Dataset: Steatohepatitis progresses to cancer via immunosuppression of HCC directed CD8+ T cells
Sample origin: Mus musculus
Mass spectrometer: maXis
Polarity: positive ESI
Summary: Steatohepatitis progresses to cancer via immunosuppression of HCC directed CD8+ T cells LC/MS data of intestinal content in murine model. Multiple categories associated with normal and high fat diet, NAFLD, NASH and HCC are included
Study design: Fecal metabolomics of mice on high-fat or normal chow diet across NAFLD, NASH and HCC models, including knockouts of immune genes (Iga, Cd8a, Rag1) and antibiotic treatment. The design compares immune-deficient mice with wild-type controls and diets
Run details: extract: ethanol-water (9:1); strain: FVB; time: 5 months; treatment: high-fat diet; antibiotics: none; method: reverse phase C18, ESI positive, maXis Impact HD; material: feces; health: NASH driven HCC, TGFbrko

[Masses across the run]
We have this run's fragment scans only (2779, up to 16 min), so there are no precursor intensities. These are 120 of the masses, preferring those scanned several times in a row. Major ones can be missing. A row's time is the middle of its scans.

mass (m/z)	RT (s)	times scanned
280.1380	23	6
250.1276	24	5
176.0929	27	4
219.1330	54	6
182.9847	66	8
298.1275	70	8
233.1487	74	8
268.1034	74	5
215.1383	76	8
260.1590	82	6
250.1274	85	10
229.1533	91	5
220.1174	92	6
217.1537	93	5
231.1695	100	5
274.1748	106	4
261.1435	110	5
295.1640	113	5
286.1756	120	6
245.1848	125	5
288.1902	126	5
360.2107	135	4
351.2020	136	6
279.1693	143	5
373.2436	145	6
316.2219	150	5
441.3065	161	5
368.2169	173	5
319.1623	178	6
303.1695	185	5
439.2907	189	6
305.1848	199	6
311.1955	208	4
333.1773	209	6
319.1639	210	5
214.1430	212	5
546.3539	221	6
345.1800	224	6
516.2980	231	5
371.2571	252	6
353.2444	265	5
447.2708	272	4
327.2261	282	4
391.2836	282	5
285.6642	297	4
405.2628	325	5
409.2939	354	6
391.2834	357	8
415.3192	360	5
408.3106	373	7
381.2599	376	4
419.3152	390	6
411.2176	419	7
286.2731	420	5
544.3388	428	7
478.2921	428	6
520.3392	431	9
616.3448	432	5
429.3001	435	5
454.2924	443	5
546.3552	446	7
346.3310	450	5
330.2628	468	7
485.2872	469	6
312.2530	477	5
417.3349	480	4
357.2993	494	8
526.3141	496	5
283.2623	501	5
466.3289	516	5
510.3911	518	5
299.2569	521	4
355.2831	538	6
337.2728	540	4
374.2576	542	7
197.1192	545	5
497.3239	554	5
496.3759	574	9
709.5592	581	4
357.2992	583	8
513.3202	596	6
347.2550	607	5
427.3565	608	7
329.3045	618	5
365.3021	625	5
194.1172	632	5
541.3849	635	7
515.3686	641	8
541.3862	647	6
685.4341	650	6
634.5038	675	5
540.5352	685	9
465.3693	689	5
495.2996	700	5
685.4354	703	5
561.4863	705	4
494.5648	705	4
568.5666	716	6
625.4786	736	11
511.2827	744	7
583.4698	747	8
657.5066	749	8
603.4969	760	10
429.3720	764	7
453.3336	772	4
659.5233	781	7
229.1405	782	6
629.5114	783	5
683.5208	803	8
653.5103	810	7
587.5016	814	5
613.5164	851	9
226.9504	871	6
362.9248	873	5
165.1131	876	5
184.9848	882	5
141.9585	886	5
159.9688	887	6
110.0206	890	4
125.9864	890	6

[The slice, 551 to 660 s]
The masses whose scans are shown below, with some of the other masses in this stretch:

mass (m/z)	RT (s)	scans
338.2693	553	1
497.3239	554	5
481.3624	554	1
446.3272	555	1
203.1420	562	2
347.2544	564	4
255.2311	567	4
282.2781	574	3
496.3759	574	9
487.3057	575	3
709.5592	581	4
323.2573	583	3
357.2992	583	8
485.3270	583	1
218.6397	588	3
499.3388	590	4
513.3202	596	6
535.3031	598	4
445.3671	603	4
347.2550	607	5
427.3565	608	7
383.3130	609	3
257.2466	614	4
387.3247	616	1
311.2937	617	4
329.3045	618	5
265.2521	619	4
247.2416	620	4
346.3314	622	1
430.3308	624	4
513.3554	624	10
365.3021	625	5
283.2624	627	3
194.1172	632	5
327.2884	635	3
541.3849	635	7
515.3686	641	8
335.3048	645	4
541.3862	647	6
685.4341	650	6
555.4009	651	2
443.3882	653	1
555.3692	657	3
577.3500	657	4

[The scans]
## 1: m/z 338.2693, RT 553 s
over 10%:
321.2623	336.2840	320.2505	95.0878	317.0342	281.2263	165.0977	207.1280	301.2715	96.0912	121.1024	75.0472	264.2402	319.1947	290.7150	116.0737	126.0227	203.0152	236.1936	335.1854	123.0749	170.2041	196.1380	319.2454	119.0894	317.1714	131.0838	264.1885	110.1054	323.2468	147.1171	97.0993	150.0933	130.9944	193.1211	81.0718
Ion formula probably C20H36NO3+. Much of the strong signal is not assigned to this ion.

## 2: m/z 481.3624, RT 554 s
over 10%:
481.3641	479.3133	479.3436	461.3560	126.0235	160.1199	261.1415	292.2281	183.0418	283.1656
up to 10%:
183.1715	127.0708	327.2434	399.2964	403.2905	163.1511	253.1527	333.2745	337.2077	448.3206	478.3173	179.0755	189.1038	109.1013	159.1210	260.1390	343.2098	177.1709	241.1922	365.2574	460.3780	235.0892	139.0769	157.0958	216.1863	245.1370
Neutral losses: HF to 461.3560. Low-mass fragments fit 109.1013 C8H13+. Formula: undetermined. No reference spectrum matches.

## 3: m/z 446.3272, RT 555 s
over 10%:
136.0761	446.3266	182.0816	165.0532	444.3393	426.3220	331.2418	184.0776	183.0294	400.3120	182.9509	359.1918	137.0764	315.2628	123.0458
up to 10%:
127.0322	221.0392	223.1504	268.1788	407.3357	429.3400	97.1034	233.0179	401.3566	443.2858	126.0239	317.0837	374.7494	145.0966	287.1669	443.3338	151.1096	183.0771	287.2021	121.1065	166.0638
The ion is C27H44NO4+.

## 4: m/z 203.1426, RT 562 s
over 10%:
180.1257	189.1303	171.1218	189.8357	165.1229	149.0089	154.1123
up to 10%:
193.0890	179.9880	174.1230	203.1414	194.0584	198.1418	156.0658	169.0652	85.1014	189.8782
Low-mass fragments fit 85.1014 C6H13+. Formula: undetermined. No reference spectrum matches.

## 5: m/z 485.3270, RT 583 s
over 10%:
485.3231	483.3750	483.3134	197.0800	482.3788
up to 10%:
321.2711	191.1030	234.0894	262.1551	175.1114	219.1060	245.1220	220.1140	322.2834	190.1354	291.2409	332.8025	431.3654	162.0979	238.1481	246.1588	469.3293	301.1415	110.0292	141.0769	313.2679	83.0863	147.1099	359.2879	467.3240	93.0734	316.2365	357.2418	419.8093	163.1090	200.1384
Low-mass fragments fit 83.0863 C6H11+. Formula: undetermined. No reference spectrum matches.

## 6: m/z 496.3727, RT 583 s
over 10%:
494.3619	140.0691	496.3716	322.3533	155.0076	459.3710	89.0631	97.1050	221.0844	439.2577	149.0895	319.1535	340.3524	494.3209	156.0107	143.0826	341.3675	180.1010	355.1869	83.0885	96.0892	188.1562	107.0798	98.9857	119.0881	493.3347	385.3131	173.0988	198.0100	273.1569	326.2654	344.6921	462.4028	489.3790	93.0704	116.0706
Ion formula probably C25H55NO6P+. This scan alone may not settle the call.

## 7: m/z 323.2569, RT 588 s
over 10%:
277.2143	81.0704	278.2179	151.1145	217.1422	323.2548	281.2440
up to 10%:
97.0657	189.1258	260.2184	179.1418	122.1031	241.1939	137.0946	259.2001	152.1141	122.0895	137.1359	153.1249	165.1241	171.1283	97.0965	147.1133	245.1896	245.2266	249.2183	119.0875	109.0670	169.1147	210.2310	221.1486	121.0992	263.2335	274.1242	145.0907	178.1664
C20H35O3+; most likely C20H34O3 as [M+H]+. No structure assigned. Class: Fatty Acyls.
Fragment ions:
81.0704 C6H9+
179.1418 C12H19O+
241.1939 C18H25+
245.1896 C17H25O+
245.2266 C18H29+
277.2143 C18H29O2+
323.2548 C20H35O3+ precursor

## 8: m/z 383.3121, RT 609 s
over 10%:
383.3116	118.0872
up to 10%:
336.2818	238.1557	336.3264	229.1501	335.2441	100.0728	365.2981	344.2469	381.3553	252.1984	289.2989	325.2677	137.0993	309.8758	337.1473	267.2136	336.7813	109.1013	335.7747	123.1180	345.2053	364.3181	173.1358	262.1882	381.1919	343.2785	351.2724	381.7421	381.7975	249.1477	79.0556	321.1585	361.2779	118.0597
Low-mass fragments fit 109.1013 C8H13+. Formula: undetermined. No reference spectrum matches.

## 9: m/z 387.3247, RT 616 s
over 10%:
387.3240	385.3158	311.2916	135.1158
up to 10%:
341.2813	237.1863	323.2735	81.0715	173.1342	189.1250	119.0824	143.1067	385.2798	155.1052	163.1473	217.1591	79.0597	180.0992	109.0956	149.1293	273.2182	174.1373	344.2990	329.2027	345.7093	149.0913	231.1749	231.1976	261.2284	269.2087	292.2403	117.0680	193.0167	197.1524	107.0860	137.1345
Ion formula probably C26H43O2+. This scan alone may not settle the call.

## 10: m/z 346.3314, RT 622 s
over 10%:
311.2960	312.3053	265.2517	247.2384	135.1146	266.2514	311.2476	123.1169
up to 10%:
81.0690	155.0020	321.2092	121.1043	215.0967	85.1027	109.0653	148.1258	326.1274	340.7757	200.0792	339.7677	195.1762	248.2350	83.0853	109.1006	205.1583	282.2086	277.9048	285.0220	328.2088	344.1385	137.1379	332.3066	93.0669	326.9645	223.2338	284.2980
Ion formula probably C20H44NO3+.

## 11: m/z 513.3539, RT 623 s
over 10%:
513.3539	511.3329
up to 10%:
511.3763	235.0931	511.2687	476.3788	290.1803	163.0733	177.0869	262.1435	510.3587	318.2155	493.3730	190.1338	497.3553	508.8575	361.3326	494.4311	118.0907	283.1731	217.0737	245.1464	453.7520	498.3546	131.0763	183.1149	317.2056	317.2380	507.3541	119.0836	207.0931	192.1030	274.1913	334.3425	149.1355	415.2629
Ion formula probably C30H50NaO5+.

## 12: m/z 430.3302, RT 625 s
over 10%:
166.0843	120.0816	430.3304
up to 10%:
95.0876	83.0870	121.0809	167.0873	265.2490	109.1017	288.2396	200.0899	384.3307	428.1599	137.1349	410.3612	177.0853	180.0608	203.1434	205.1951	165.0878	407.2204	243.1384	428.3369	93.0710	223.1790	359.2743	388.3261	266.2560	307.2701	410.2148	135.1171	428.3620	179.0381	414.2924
The ion is C27H44NO3+. This scan alone may not settle the call. Much of the strong signal is not assigned to this ion.

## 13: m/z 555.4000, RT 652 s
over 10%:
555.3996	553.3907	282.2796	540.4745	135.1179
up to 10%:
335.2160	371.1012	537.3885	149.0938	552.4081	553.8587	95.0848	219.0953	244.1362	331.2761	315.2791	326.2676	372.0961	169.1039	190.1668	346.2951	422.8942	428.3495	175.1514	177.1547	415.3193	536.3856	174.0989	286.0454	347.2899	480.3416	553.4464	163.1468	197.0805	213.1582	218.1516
Neutral losses: H2O to 537.3885. Low-mass fragments fit 95.0848 C7H11+. Formula: undetermined. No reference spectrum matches.

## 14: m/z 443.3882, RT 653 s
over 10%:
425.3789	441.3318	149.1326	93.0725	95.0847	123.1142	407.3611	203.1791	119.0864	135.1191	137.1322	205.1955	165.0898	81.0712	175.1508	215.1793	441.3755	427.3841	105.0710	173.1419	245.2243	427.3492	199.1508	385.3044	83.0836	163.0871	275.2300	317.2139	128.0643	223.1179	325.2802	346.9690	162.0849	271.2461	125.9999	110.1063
The ion is C30H51O2+.

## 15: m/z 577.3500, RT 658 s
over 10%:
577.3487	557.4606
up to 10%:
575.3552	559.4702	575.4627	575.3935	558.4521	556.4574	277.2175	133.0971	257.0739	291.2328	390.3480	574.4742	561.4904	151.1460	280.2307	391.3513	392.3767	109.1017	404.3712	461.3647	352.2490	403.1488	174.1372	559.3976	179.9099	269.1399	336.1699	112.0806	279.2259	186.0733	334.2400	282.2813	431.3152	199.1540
Ion formula probably C34H50NaO6+. Another ion of the same compound would help confirm this.

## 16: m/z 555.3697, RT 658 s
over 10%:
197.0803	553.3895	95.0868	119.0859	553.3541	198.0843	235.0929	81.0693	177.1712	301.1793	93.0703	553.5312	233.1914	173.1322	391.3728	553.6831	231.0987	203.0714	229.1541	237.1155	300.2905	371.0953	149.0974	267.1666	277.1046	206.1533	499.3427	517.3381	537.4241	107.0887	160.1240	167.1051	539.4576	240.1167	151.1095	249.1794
Ion formula probably C34H51O6+. This scan alone may not settle the call.

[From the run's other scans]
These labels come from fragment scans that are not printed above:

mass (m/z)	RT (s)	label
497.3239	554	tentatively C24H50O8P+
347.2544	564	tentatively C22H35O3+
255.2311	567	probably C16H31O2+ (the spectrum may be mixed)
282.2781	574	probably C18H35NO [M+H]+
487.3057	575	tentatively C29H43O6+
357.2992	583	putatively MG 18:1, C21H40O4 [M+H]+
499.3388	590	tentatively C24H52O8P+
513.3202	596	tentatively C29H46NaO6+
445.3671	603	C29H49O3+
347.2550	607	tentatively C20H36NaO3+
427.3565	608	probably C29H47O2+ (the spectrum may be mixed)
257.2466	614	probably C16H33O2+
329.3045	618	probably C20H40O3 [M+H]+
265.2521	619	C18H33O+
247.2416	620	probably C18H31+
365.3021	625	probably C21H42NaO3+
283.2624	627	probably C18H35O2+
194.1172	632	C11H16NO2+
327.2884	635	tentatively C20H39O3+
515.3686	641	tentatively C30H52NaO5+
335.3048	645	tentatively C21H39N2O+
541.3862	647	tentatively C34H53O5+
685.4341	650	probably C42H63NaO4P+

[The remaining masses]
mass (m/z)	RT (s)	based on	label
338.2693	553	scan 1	tentatively C20H36NO3+ (the spectrum may be mixed)
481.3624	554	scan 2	not assigned
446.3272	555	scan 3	probably C27H44NO4+
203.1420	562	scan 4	not assigned
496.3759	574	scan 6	tentatively C25H55NO6P+
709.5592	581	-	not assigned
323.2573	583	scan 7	probably C20H34O3 [M+H]+
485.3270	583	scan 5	not assigned
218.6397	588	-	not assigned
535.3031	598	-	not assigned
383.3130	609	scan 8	not assigned
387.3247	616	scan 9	tentatively C26H43O2+
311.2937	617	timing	probably [M+H-H2O]+ of the molecule that gives 329.3045 (C20H40O3)
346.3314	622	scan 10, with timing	probably [M+NH4]+ of the molecule that gives 329.3045 (C20H40O3)
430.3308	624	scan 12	probably C27H44NO3+ (the spectrum may be mixed)
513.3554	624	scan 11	tentatively C30H50NaO5+
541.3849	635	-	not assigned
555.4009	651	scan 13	not assigned
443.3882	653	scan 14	probably C30H51O2+
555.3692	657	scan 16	tentatively C34H51O6+
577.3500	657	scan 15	tentatively C34H50NaO6+

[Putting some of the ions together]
- At 618 s, 3 masses probably come from one molecule, C20H40O3: 329.3045 [M+H]+, 346.3314 [M+NH4]+ and 311.2937 [M+H-H2O]+.